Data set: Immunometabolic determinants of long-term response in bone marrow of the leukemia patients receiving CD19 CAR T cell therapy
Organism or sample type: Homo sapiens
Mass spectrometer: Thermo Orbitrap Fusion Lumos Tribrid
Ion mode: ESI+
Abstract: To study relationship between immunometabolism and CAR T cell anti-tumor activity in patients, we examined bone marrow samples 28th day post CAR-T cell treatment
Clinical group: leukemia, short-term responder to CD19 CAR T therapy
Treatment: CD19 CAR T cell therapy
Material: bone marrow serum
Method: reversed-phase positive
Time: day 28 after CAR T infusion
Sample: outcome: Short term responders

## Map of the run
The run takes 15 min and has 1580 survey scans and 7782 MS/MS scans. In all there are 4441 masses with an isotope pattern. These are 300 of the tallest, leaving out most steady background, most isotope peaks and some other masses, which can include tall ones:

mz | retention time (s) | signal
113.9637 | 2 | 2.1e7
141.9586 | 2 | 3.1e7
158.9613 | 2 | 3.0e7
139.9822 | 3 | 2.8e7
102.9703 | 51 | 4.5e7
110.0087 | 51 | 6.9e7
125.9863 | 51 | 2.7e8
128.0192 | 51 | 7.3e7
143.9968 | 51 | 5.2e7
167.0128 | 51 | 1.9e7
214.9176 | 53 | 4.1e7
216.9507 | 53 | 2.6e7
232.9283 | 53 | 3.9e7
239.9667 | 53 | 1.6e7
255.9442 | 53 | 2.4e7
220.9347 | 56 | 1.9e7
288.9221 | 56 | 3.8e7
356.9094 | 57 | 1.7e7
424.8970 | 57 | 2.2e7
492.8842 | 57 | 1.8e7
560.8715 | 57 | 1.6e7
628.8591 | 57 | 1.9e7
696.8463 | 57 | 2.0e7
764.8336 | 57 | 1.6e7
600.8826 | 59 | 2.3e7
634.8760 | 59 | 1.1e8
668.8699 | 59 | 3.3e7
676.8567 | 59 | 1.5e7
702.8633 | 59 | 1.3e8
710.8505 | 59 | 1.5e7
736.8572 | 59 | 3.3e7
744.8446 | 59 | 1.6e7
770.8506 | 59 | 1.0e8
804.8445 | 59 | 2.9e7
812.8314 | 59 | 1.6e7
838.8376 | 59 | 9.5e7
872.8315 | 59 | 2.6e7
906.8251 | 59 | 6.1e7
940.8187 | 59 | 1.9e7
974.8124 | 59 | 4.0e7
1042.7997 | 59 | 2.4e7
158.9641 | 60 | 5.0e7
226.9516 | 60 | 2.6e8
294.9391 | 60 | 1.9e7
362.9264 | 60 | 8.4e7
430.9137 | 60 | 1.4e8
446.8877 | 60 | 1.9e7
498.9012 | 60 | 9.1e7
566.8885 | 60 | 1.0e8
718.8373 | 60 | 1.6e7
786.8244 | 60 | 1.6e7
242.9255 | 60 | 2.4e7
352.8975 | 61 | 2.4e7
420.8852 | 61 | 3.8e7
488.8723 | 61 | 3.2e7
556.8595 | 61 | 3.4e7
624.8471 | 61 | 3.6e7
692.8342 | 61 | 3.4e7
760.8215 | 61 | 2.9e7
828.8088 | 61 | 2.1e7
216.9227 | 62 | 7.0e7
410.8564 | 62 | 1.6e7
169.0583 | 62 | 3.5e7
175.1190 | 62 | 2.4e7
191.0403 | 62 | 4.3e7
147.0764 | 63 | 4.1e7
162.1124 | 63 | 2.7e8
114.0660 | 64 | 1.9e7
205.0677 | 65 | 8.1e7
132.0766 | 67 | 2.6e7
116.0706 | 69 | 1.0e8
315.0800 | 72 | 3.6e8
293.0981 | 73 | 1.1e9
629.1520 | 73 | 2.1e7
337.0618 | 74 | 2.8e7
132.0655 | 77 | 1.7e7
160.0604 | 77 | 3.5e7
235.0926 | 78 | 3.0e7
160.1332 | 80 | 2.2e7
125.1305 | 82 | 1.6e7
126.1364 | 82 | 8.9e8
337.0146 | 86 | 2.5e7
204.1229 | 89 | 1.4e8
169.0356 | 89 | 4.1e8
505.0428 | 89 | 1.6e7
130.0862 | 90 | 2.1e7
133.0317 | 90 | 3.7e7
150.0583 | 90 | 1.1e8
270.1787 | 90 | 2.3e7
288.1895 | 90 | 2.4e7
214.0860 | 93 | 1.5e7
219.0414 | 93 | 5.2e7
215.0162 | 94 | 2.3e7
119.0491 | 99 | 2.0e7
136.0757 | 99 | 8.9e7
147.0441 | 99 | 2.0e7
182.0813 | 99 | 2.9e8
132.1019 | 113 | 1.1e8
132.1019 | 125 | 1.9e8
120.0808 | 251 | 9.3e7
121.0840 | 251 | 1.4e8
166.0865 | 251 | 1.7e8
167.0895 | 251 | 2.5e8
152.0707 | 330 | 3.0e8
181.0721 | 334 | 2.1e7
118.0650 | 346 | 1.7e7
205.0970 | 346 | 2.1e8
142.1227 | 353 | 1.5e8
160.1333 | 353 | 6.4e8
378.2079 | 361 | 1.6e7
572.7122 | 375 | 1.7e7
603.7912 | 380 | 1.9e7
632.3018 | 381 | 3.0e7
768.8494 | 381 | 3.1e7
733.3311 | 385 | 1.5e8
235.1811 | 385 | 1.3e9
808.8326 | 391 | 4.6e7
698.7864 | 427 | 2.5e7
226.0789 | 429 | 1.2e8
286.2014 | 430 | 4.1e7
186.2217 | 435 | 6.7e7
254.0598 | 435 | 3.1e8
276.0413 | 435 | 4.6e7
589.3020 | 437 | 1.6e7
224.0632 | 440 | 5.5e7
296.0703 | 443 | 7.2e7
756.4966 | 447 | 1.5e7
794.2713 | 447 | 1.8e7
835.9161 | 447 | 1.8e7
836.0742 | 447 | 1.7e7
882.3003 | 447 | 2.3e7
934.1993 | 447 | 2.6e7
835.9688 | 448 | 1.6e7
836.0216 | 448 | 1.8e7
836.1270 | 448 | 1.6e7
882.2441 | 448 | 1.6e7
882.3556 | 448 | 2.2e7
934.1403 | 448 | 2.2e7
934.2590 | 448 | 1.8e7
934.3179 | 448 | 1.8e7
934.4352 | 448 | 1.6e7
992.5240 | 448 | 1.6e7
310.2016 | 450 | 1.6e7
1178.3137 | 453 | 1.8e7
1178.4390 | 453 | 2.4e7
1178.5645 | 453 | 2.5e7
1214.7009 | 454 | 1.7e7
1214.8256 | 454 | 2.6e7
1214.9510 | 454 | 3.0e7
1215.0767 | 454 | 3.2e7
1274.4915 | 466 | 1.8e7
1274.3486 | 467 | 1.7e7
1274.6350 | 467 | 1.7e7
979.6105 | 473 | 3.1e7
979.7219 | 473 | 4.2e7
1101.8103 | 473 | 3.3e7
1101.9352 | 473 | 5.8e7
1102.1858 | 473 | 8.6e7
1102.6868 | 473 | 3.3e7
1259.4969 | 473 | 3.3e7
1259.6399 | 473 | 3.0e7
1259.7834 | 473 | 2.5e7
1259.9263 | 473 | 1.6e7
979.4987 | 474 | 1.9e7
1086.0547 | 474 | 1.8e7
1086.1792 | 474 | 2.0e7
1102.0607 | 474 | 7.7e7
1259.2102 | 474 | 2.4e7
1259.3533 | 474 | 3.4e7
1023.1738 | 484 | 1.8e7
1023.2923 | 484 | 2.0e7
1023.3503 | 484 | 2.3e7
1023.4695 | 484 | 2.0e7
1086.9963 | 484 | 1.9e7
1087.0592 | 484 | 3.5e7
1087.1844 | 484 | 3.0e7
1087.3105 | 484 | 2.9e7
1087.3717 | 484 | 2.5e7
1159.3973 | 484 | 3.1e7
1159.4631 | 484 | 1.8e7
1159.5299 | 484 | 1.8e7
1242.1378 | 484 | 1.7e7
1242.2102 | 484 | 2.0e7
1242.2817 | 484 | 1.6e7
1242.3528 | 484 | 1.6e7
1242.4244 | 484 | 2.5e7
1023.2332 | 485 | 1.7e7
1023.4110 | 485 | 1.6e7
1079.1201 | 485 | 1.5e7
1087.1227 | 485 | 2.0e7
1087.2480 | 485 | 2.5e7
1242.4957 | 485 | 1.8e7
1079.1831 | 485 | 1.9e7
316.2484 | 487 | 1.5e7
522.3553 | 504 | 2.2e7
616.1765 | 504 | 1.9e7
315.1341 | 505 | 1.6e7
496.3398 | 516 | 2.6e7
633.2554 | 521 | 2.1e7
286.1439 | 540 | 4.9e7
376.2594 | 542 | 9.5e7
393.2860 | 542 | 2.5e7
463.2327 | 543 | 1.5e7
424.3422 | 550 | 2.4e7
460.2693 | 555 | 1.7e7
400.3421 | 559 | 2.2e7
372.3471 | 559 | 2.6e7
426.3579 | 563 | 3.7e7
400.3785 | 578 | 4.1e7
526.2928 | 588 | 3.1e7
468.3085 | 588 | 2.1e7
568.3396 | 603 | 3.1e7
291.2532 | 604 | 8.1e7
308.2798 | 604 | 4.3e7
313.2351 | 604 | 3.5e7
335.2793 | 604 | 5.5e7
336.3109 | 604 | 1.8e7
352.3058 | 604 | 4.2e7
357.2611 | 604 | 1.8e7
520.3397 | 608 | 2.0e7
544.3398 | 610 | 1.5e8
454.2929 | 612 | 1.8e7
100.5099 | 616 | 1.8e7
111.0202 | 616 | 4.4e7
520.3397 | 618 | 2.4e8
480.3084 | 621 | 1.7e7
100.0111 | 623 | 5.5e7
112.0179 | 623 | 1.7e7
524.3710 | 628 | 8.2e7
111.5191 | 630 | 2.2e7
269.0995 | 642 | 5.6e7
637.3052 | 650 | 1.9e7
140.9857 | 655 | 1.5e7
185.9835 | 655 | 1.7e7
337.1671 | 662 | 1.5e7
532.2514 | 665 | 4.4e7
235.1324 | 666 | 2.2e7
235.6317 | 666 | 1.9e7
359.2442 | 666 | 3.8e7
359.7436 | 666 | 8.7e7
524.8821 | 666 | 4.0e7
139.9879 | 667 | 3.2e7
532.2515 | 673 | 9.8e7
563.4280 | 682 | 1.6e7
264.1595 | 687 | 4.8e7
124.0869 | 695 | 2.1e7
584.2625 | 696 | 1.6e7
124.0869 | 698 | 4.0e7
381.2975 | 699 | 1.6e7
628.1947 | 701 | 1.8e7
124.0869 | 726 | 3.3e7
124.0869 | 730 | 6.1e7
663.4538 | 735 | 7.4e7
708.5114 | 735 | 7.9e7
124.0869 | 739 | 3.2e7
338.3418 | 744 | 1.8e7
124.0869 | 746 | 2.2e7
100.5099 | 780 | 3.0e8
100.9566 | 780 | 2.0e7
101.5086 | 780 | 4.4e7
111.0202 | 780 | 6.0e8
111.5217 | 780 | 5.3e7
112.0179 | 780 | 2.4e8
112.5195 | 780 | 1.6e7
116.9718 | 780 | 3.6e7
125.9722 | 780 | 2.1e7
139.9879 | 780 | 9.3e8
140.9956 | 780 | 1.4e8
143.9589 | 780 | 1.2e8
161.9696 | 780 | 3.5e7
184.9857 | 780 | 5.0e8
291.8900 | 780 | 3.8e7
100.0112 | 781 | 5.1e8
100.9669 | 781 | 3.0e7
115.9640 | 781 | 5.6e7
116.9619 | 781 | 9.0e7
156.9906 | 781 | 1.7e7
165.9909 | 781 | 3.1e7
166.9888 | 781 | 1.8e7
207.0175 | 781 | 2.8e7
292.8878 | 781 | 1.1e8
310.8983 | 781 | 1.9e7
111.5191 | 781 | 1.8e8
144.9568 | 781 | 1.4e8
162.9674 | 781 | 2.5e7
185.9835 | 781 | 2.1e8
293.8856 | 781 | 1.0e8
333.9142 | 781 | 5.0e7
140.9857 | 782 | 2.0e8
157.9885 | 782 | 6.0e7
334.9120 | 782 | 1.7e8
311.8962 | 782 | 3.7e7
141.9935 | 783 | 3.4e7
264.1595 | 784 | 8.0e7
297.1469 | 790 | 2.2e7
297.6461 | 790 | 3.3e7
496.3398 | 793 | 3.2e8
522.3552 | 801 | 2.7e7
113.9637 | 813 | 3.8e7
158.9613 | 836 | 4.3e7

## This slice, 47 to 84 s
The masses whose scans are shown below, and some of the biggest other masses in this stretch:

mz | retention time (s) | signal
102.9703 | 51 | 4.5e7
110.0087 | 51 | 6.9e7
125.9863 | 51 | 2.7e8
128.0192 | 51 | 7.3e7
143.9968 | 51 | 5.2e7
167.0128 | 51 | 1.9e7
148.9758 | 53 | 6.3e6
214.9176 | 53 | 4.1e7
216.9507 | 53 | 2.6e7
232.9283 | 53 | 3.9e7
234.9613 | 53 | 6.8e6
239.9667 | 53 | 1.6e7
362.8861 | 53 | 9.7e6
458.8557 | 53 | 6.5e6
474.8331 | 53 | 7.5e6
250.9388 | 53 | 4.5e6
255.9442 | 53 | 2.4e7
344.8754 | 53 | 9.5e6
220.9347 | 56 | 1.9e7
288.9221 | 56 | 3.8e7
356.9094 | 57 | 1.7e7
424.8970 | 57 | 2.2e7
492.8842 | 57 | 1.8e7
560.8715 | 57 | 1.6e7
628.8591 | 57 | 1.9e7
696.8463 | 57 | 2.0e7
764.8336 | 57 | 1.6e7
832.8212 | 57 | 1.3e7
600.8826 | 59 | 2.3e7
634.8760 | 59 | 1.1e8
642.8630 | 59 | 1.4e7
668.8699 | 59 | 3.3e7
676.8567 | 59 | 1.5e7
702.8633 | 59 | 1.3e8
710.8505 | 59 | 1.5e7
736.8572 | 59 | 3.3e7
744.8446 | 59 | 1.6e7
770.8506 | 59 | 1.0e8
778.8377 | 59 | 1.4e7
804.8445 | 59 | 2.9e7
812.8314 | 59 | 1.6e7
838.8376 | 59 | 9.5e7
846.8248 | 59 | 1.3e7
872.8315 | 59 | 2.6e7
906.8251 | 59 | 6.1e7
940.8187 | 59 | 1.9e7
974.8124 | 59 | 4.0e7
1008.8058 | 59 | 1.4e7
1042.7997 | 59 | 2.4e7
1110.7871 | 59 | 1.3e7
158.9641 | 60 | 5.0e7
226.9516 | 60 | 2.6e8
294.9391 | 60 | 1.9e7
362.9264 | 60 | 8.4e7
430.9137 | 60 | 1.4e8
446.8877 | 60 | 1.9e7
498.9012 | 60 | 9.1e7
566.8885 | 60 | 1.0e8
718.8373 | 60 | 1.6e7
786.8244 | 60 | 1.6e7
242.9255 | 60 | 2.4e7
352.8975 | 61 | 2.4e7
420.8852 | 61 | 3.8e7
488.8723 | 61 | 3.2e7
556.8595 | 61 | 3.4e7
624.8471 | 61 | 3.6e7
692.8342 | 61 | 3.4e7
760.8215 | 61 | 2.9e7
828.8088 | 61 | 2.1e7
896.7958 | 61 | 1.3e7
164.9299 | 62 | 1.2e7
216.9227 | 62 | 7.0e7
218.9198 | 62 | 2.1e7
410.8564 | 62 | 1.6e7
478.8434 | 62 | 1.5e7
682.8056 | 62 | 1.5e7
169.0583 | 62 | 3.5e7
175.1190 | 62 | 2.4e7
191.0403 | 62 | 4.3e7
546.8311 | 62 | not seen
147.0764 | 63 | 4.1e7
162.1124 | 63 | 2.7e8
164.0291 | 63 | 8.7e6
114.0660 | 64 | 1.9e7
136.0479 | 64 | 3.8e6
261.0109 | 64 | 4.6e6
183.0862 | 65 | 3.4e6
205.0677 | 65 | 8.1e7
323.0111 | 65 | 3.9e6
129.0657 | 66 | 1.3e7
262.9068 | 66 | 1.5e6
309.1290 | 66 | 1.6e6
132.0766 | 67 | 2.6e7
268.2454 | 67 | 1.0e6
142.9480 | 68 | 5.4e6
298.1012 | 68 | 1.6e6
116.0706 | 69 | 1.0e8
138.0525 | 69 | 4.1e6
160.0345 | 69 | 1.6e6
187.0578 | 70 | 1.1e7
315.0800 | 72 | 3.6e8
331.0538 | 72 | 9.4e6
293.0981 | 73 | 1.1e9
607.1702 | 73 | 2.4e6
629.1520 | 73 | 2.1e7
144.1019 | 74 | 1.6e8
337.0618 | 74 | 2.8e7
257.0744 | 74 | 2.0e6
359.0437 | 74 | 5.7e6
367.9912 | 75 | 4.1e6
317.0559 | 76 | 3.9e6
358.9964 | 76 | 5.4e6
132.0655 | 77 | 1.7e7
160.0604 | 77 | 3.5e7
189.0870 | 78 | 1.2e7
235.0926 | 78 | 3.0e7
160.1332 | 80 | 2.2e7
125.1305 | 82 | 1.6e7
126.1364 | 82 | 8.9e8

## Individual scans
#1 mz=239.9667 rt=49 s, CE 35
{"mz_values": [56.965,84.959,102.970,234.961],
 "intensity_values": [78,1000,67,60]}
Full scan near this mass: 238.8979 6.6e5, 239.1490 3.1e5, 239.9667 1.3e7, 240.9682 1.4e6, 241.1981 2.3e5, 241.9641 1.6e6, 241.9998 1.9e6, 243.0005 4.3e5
Likely inorganic or metal-containing ion.

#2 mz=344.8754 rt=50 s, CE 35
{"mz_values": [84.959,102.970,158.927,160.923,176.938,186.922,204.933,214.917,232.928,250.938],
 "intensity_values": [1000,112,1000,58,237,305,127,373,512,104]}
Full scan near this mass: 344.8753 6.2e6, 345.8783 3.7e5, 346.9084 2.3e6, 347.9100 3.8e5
Likely inorganic or metal-containing ion.

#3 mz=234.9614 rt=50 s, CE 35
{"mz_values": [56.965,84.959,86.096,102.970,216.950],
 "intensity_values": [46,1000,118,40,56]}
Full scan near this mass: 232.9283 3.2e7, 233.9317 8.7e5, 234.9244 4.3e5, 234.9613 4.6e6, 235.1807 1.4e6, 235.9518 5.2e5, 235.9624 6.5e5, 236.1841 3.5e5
Likely inorganic or metal-containing ion.

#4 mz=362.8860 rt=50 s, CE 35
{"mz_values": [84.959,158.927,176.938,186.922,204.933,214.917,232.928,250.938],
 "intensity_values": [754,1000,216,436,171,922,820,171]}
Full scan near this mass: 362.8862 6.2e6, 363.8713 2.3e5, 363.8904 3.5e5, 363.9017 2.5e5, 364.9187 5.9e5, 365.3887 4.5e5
Likely inorganic or metal-containing ion.

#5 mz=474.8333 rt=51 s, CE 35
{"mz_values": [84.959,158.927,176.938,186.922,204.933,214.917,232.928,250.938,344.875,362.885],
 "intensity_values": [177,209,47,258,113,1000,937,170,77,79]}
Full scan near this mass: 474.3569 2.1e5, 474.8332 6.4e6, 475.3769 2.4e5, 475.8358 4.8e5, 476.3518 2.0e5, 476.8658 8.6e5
Likely inorganic or metal-containing ion.

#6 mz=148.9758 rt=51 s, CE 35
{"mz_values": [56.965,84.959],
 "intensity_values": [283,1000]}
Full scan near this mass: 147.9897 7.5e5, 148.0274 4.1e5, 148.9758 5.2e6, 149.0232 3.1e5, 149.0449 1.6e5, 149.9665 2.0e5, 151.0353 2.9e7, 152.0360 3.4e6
Likely inorganic or metal-containing ion.

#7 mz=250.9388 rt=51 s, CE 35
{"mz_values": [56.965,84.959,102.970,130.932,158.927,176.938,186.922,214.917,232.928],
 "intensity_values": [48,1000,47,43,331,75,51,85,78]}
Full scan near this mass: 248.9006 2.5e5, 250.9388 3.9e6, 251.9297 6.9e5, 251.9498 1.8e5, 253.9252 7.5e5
Likely inorganic or metal-containing ion.

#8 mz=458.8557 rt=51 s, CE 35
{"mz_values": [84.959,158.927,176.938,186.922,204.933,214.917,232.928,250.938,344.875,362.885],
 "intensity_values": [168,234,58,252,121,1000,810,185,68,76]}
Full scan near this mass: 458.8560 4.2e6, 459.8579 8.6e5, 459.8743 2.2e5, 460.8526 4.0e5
Likely inorganic or metal-containing ion.

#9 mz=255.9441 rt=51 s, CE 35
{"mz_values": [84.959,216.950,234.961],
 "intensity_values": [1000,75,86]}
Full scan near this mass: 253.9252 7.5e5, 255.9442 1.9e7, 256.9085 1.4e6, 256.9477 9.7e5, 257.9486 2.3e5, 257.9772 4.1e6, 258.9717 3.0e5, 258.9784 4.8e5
Likely inorganic or metal-containing ion.

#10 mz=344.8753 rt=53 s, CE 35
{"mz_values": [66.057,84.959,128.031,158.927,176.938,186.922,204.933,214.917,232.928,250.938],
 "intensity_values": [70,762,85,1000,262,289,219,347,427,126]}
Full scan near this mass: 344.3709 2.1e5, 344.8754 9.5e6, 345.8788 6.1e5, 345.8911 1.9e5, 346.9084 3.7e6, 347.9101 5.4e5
Likely inorganic or metal-containing ion.

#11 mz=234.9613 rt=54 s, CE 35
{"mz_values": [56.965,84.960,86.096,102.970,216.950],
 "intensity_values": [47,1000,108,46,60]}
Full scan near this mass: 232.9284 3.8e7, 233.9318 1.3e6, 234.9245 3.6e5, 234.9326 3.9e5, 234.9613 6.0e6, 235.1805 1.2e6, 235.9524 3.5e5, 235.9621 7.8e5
Likely inorganic or metal-containing ion.

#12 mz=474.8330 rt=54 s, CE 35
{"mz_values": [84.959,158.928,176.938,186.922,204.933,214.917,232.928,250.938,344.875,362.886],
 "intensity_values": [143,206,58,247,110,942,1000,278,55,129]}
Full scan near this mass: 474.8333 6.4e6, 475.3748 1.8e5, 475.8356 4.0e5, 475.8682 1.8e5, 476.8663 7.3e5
Likely inorganic or metal-containing ion.

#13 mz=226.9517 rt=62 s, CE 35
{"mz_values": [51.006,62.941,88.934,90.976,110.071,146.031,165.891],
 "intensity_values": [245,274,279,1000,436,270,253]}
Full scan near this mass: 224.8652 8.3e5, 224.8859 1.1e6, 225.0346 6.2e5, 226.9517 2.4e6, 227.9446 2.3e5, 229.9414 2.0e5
Likely salt cluster ion.

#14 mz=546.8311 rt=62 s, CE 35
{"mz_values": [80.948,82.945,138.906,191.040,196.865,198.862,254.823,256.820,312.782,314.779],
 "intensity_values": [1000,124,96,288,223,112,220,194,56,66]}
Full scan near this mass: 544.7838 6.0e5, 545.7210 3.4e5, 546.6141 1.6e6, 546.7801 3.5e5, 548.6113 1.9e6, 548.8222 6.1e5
Likely inorganic or metal-containing ion.

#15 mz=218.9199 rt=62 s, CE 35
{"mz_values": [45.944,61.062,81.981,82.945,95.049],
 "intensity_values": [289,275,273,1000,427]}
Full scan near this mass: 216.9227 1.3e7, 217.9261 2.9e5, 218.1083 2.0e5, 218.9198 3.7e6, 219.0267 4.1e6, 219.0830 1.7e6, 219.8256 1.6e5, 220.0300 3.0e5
Likely inorganic or metal-containing ion. The spectrum may be mixed.

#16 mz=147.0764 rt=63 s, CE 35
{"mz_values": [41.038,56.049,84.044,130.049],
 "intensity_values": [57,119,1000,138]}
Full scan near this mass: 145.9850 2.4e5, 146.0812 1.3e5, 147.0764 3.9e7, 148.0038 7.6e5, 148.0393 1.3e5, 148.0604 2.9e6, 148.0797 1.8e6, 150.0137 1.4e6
[M+H]+, C5H10N2O3, C(=O)(O)C(N)CCC(=N)O, Glutamine [level 2].
Peaks:
  m/z 130.049 C5H8NO3+ loss of NH3
  m/z 84.044 C4H6NO+ loss of CH5NO2
  m/z 56.049 C3H6N+ loss of C2H5NO3

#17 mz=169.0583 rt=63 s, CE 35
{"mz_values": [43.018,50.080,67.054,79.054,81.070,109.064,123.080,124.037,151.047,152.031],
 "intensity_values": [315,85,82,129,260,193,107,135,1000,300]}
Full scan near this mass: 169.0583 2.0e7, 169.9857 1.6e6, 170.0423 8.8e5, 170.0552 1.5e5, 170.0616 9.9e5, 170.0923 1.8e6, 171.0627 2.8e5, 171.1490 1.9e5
Comes out with scan 16, and the two masses fit one molecule, C5H10N2O3, as [M+H]+ there and [M+Na]+ here. Likely Glutamine, NC(=O)CCC(N)C(=O)O (C5H10N2O3, [M+Na]+).
Ranked candidates for C5H10N2O3 [M+Na]+:
  Glutamine, NC(=O)CCC(N)C(=O)O, p=0.87
  other, p=0.13
Peaks:
  m/z 152.031 C5H7NNaO3+ loss of NH3
  m/z 151.047 C5H8N2NaO2+ loss of H2O
  m/z 124.037 C4H7NNaO2+ loss of CH3NO
  m/z 67.054 C5H7+
  m/z 43.018 C2H3O+

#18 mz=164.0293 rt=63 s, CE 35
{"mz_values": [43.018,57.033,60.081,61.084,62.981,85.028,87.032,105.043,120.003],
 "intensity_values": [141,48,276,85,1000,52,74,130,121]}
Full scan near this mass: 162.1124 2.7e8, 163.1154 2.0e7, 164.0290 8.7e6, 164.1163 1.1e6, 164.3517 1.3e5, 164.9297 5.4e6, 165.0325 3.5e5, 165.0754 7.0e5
Small ions: 85.028 C4H5O2+.

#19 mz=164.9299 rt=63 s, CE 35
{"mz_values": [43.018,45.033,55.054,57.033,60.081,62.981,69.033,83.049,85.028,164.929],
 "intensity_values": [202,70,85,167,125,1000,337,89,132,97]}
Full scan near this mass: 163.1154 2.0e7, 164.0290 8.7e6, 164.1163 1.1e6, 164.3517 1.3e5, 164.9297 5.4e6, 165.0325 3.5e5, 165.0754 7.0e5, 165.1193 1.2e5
No confident match or formula.

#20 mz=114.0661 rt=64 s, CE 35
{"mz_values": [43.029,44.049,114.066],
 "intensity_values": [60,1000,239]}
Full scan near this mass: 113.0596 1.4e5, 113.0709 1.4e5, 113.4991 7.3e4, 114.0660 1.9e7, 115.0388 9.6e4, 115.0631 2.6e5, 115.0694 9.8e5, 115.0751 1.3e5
Likely Creatinine, CN1CC(=O)NC1=N or a close isomer (C4H7N3O, [M+H]+).
Ranked candidates for C4H7N3O [M+H]+:
  Creatinine, CN1CC(=O)NC1=N, p=0.35
  other, p=0.65
Peaks:
  m/z 114.066 precursor
  m/z 44.049 C2H6N+ loss of C2H2N2O

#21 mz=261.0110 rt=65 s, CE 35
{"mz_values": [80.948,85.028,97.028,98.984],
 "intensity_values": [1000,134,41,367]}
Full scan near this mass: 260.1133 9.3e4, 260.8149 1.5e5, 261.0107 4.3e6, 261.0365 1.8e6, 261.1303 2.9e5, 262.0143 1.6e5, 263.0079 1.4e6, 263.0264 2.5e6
Likely inorganic or metal-containing ion. This scan alone may not settle the call.

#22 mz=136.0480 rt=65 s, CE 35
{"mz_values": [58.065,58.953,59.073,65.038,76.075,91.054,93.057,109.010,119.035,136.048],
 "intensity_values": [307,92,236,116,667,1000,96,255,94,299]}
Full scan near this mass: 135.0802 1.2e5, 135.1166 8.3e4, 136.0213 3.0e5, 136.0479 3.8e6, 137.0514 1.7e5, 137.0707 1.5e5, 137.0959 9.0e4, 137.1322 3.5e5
Elutes with scan 20, and the two masses fit one molecule, C4H7N3O, as [M+H]+ there and [M+Na]+ here. That would make the ion C4H7N3NaO+.

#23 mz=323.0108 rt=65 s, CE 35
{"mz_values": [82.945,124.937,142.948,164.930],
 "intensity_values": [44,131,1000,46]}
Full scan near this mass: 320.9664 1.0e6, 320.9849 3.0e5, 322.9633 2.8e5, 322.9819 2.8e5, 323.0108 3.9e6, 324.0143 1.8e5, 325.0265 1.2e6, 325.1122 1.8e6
Likely inorganic or metal-containing ion.

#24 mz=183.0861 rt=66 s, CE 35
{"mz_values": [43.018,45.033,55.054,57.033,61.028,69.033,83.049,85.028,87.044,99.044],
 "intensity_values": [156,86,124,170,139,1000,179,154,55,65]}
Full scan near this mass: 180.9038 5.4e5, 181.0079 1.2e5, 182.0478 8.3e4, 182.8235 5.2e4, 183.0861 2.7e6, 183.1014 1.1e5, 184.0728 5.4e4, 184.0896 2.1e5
Tentative: Mannitol (C6H14O6, [M+H]+), OCC(O)C(O)C(O)C(O)CO, or a close isomer.
Peaks:
  m/z 99.044 C5H7O2+
  m/z 87.044 C4H7O2+
  m/z 85.028 C4H5O2+
  m/z 83.049 C5H7O+
  m/z 69.033 C4H5O+
  m/z 61.028 C2H5O2+
  m/z 57.033 C3H5O+
  m/z 55.054 C4H7+

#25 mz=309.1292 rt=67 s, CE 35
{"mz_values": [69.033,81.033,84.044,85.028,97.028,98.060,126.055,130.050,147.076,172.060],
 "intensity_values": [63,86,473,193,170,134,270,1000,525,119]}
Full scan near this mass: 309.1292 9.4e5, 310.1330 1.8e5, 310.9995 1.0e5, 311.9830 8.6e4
Likely formula C11H20N2O8 ([M+H]+, ion C11H21N2O8+).
Ranked candidates for C11H20N2O8 [M+H]+:
  NC(=O)CCC(NCC1(O)OCC(O)C(O)C1O)C(=O)O, p=0.12
  NC(=O)CCC(NCC(=O)C(O)C(O)C(O)CO)C(=O)O, p=0.10
  NC(=O)CCC(NC(C=O)C(O)C(O)C(O)CO)C(=O)O (in silico), p=0.09
  NC(=O)CCC(NC1OC(CO)C(O)C(O)C1O)C(=O)O, p=0.05
  other, p=0.64
Peaks:
  m/z 172.060 C7H10NO4+
  m/z 147.076 C5H11N2O3+
  m/z 130.050 C5H8NO3+
  m/z 126.055 C6H8NO2+
  m/z 98.060 C5H8NO+
  m/z 97.028 C5H5O2+
  m/z 85.028 C4H5O2+
  m/z 84.044 C4H6NO+
  m/z 81.033 C5H5O+
  m/z 69.033 C4H5O+

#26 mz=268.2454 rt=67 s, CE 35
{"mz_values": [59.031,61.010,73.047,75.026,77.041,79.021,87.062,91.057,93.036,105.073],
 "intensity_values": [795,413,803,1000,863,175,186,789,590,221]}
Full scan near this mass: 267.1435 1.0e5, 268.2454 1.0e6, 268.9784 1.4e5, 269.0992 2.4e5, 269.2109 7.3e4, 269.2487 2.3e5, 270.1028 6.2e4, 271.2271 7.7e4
No annotation.

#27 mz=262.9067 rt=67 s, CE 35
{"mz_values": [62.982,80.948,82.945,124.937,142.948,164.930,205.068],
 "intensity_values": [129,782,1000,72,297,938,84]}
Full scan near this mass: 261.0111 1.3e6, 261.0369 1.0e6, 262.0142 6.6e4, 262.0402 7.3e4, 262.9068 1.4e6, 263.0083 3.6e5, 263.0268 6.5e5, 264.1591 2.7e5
Likely inorganic or metal-containing ion.

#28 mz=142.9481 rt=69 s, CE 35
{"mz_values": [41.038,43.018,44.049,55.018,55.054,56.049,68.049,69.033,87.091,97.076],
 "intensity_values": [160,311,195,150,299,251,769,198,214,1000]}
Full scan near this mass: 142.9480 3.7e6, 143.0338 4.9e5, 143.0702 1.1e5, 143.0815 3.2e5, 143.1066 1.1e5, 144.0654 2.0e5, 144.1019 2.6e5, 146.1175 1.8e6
Not annotated.

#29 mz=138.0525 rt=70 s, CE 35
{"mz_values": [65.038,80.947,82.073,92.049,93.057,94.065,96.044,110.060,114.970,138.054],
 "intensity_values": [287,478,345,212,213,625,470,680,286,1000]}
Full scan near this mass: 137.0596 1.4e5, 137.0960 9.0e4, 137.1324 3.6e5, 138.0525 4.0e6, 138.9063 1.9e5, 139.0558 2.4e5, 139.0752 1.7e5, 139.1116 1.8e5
Small ions: 96.044 C5H6NO+.

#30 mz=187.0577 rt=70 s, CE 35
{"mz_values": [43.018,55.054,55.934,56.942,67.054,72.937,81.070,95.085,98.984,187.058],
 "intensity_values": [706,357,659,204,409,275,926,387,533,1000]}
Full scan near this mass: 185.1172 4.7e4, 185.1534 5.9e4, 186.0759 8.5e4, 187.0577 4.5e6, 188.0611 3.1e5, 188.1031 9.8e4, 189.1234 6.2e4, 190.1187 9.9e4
Ion formula C6H12NaO5+; adduct and structure open.
Ranked candidates for C6H12O5 [M+Na]+:
  Rhamnose, CC1OC(O)C(O)C(O)C1O, p=0.21
  1,5-anhydro-glucitol, OCC1OCC(O)C(O)C1O, p=0.10
  Desoxy-inosit, OC1CC(O)C(O)C(O)C1O, p=0.06
  Rhamnofuranose, CC(O)C1OC(O)C(O)C1O, p=0.05
  other, p=0.58
Peaks:
  m/z 187.058 precursor
  m/z 67.054 C5H7+
  m/z 55.054 C4H7+
  m/z 43.018 C2H3O+

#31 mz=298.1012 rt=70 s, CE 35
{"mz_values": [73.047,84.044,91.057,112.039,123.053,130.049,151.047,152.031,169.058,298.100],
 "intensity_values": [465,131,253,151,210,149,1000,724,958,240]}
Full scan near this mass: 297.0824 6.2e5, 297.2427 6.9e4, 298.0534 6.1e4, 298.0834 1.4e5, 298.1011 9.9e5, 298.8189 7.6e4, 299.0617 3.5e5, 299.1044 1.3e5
[M+Na]+ of C10H17N3O6; a weak lead is gamma-Glutamylglutamine, NC(=O)CCC(NC(=O)CCC(N)C(=O)O)C(=O)O or something close to it.
Ranked candidates for C10H17N3O6 [M+Na]+:
  gamma-Glutamylglutamine, NC(=O)CCC(NC(=O)CCC(N)C(=O)O)C(=O)O, p=0.39
  other, p=0.61
Peaks:
  m/z 298.100 precursor
  m/z 169.058 C5H10N2NaO3+
  m/z 152.031 C5H7NNaO3+
  m/z 151.047 C5H8N2NaO2+
  m/z 130.049 C5H8NO3+
  m/z 123.053 C4H8N2NaO+
  m/z 112.039 C5H6NO2+
  m/z 84.044 C4H6NO+

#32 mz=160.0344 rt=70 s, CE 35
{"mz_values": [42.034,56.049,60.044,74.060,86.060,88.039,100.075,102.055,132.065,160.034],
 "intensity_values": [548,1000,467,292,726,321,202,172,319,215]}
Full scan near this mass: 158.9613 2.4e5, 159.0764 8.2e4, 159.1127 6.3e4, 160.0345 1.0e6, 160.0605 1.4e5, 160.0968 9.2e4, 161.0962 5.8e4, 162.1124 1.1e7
Likely inorganic or metal-containing ion. This scan alone may not settle the call.

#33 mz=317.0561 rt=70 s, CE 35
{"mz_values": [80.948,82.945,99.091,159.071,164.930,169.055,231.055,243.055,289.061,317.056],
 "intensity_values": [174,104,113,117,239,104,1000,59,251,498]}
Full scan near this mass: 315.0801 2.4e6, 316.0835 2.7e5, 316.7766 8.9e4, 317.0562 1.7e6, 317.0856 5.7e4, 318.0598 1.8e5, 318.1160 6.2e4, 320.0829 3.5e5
Precursor loses CO to 289.061, C3H2O3 to 231.055. Small ions: 99.091 C5H11N2+.

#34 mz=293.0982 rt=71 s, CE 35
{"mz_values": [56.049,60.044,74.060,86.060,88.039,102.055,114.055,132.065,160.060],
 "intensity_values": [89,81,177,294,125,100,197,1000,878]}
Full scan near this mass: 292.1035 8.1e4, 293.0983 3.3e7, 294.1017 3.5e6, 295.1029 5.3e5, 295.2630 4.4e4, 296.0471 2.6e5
C10H16N2O8, seen as [M+H]+. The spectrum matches EDTA, O=C(O)CN(CCN(CC(=O)O)CC(=O)O)CC(=O)O (MSI level 2).
Peaks:
  m/z 160.060 C6H10NO4+ from *CCN(CC(=O)O)CC(=O)O
  m/z 132.065 C5H10NO3+
  m/z 114.055 C5H8NO2+
  m/z 102.055 C4H8NO2+
  m/z 88.039 C3H6NO2+
  m/z 86.060 C4H8NO+
  m/z 74.060 C3H8NO+
  m/z 60.044 C2H6NO+
  m/z 56.049 C3H6N+

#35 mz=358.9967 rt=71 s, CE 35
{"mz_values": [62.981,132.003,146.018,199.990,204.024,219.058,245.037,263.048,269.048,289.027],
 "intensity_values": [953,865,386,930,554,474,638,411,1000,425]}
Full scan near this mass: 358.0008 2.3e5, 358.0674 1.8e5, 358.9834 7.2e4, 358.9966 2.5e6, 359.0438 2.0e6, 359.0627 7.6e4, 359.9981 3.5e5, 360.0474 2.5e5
No confident match or formula.

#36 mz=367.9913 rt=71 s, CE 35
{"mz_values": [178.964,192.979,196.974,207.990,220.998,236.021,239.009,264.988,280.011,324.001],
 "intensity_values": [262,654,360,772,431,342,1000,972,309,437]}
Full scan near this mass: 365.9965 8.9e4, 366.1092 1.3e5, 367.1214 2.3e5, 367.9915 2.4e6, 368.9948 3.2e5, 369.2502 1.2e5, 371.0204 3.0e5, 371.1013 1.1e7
Probably not a sample metabolite as such: iron adduct ion, FeC9H14NO11+.

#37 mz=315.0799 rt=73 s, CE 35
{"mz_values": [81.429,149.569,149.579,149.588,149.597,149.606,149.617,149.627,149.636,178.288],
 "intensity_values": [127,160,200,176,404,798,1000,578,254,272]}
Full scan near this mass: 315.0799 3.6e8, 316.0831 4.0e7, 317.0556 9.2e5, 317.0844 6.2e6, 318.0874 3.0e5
Appears at about the same time as scan 34, and the two masses fit one molecule, C10H16N2O8, as [M+H]+ there and [M+Na]+ here. The ion is then C10H16N2NaO8+.

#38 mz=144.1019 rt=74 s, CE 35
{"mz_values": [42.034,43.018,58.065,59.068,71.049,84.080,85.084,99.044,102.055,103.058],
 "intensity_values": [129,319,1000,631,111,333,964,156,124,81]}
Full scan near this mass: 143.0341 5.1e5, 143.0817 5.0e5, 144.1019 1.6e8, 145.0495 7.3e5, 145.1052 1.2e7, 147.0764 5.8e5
Ion formula C7H14NO2+; adduct and structure open.
Peaks:
  m/z 102.055 C4H8NO2+ loss of C3H6
  m/z 99.044 C5H7O2+ loss of C2H7N
  m/z 84.080 C5H10N+ loss of C2H4O2
  m/z 71.049 C4H7O+ loss of C3H7NO
  m/z 58.065 C3H8N+ loss of C4H6O2
  m/z 43.018 C2H3O+
  m/z 42.034 C2H4N+

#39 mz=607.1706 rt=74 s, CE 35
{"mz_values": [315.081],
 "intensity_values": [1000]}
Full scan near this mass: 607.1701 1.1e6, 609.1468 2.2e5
Comes out with scan 34, and together they fit one molecule, C10H16N2O8, as [M+H]+ there and [2M+Na]+ here. Likely EDTA, O=C(O)CN(CCN(CC(=O)O)CC(=O)O)CC(=O)O (C10H16N2O8, [2M+Na]+). Another ion of the same compound would help confirm this.
Peaks:
  m/z 315.081 C12H15N2O8+

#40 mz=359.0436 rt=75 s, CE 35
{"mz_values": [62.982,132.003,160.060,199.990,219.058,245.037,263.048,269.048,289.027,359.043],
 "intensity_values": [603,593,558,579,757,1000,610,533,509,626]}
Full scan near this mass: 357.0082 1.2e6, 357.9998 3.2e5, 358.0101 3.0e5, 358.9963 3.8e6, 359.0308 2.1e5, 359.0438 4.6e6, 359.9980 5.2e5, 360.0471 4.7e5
Formula candidates: C9H12N4NaO10+, score 0.75. If right, neutral C9H12N4O10, [M+Na]+. Assuming C9H12N4NaO10+: fragments: 289.027 C7H10N2NaO9+, 269.048 C7H10N4NaO6+, 263.048 C6H12N2NaO8+, 245.037 C6H10N2NaO7+, 199.990 C3H3N3NaO6+, 160.060 C6H10NO4+.

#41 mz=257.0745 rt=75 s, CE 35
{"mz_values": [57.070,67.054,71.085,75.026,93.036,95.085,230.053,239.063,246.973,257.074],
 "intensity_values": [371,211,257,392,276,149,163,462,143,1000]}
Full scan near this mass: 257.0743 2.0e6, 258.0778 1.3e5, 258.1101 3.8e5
Tentatively Ethylenediaminetriacetic acid, O=C(O)CNCCN(CC(=O)O)CC(=O)O (C8H14N2O6, [M+Na]+). Another ion of the same compound would help confirm this.
Peaks:
  m/z 257.074 precursor
  m/z 239.063 C8H12N2NaO5+ loss of H2O
  m/z 95.085 C7H11+
  m/z 71.085 C5H11+
  m/z 67.054 C5H7+
  m/z 57.070 C4H9+

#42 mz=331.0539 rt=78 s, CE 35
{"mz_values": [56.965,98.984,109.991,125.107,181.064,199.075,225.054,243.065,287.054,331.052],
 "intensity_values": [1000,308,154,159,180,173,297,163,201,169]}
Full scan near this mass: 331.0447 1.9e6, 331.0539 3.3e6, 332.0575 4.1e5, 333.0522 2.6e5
Appears at about the same time as scan 34, and together they fit one molecule, C10H16N2O8, as [M+H]+ there and [M+K]+ here. That would make the ion C10H16KN2O8+.

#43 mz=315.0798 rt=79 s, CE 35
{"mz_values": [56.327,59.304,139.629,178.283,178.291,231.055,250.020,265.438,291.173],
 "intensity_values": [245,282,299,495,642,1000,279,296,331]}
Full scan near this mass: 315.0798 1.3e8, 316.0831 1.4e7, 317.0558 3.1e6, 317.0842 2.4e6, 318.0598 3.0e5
Appears at about the same time as scan 34, and the two masses fit one molecule, C10H16N2O8, as [M+H]+ there and [M+Na]+ here. That would make the ion C10H16N2NaO8+.

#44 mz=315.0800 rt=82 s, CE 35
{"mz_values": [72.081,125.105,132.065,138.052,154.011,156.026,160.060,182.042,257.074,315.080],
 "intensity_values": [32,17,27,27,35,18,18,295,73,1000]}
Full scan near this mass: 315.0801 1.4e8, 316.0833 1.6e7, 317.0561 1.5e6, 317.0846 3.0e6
Comes out with scan 34, and together they fit one molecule, C10H16N2O8, as [M+H]+ there and [M+Na]+ here. C10H16N2O8, [M+Na]+: EDTA or an isomer (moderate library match). O=C(O)CN(CCN(CC(=O)O)CC(=O)O)CC(=O)O.
Peaks:
  m/z 315.080 precursor
  m/z 257.074 C8H14N2NaO6+ loss of C2H2O2
  m/z 182.042 C6H9NNaO4+
  m/z 156.026 C4H7NNaO4+
  m/z 154.011 C4H5NNaO4+
  m/z 138.052 C5H9NNaO2+
  m/z 72.081 C4H10N+

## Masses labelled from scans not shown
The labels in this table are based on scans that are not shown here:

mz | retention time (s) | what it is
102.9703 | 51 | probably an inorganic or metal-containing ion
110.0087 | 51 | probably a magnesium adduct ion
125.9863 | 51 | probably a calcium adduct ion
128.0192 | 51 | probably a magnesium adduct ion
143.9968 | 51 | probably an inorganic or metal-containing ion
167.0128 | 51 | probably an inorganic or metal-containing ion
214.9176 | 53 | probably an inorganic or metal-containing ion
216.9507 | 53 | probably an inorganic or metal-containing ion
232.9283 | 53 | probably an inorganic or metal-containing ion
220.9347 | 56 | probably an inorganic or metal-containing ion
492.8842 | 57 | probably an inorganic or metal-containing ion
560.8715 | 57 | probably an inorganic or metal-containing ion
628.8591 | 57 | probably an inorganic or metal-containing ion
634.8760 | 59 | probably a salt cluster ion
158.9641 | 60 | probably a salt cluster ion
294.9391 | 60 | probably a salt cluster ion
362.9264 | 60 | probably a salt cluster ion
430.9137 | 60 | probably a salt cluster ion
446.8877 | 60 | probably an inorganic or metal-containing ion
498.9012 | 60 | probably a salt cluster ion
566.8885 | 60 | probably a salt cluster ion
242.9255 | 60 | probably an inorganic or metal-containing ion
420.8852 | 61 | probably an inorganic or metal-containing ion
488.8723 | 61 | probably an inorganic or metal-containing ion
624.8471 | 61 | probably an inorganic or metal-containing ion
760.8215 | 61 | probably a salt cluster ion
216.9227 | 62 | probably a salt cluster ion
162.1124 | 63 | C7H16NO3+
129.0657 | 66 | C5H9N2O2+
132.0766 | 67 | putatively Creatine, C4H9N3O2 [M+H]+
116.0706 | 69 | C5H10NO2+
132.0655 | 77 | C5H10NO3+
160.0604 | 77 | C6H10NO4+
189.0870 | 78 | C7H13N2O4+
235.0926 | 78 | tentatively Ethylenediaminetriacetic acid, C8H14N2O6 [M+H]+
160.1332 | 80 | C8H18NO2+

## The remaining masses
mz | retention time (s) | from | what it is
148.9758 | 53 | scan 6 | probably an inorganic or metal-containing ion
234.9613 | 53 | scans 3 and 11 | probably an inorganic or metal-containing ion
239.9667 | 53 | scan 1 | probably an inorganic or metal-containing ion
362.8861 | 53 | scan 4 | probably an inorganic or metal-containing ion
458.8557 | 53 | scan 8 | probably an inorganic or metal-containing ion
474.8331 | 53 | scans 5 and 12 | probably an inorganic or metal-containing ion
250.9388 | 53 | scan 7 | probably an inorganic or metal-containing ion
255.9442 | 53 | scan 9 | probably an inorganic or metal-containing ion
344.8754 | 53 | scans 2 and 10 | probably an inorganic or metal-containing ion
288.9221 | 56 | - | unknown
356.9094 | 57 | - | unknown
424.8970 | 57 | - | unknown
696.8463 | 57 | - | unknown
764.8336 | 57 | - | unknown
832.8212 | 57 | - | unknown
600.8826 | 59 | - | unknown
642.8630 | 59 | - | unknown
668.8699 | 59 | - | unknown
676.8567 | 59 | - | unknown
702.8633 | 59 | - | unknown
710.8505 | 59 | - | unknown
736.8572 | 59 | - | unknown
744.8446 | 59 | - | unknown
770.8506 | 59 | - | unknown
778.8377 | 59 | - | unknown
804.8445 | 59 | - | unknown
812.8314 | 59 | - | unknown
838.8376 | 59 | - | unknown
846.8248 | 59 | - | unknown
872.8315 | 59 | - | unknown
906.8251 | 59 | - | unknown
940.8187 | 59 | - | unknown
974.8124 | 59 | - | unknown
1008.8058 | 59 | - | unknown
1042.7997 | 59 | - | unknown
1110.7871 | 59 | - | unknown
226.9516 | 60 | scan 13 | probably a salt cluster ion
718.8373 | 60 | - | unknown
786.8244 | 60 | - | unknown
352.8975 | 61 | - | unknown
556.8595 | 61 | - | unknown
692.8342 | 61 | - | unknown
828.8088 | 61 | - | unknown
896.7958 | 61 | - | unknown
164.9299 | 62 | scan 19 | unknown
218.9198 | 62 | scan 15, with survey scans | probably an isotope peak of 216.9227
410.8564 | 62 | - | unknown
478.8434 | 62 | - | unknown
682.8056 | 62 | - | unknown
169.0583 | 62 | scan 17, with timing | probably [M+Na]+ of the molecule that gives 147.0764 (putatively Glutamine)
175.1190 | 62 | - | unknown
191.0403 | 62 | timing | probably [M+2Na-H]+ of the molecule that gives 147.0764 (putatively Glutamine)
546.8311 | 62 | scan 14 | probably an inorganic or metal-containing ion (not in the survey scan, so doubtful)
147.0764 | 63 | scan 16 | putatively Glutamine, C5H10N2O3 [M+H]+
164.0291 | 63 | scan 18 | unknown
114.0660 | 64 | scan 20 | likely Creatinine or an isomer, C4H7N3O [M+H]+
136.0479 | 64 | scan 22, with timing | probably [M+Na]+ of the molecule that gives 114.0660 (likely Creatinine or an isomer)
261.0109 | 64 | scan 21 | probably an inorganic or metal-containing ion
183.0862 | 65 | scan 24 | tentatively Mannitol or an isomer, C6H14O6 [M+H]+
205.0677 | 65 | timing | probably [M+Na]+ of the molecule that gives 183.0862 (tentatively Mannitol or an isomer)
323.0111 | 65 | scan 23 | probably an inorganic or metal-containing ion
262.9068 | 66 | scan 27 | probably an inorganic or metal-containing ion
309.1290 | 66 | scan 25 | probably C11H20N2O8 [M+H]+
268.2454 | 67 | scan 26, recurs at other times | unknown (perhaps background, or a peak's tail)
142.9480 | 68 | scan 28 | unknown
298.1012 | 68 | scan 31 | tentatively gamma-Glutamylglutamine or an isomer, C10H17N3O6 [M+Na]+
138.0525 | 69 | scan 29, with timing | probably [M+Na]+ of the molecule that gives 116.0706 (C5H9NO2)
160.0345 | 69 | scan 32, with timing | probably [M+2Na-H]+ of the molecule that gives 116.0706 (C5H9NO2)
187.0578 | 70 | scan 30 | C6H12NaO5+
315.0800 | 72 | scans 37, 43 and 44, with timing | probably [M+Na]+ of the molecule that gives 293.0981 (putatively EDTA), usually a lab contaminant
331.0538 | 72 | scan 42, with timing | probably [M+K]+ of the molecule that gives 293.0981 (putatively EDTA), usually a lab contaminant
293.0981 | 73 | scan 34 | putatively EDTA, C10H16N2O8 [M+H]+, usually a lab contaminant
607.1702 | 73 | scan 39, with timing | probably [2M+Na]+ of the molecule that gives 293.0981 (putatively EDTA), usually a lab contaminant
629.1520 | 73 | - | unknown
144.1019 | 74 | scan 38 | C7H14NO2+
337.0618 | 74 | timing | probably [M+2Na-H]+ of the molecule that gives 293.0981 (putatively EDTA), usually a lab contaminant
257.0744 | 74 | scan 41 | tentatively Ethylenediaminetriacetic acid, C8H14N2O6 [M+Na]+
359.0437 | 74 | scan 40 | unknown
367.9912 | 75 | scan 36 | probably an iron adduct ion
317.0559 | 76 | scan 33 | unknown
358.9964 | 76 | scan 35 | unknown
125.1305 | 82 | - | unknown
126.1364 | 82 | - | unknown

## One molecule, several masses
- At 63 s, 3 masses probably come from one molecule, putatively Glutamine (C5H10N2O3): 147.0764 [M+H]+, 169.0583 [M+Na]+ and 191.0403 [M+2Na-H]+.
- At 64 s, 2 masses probably come from one molecule, likely Creatinine or an isomer (C4H7N3O): 114.0660 [M+H]+ and 136.0479 [M+Na]+.
- At 65 s, 2 masses probably come from one molecule, tentatively Mannitol or an isomer (C6H14O6): 183.0862 [M+H]+ and 205.0677 [M+Na]+.
- At 69 s, 3 masses probably come from one molecule, C5H9NO2: 116.0706 [M+H]+, 138.0525 [M+Na]+ and 160.0345 [M+2Na-H]+.
- At 73 s, 5 masses probably come from one molecule, putatively EDTA (C10H16N2O8), usually a lab contaminant: 293.0981 [M+H]+, 315.0800 [M+Na]+, 331.0538 [M+K]+, 337.0618 [M+2Na-H]+ and 607.1702 [2M+Na]+.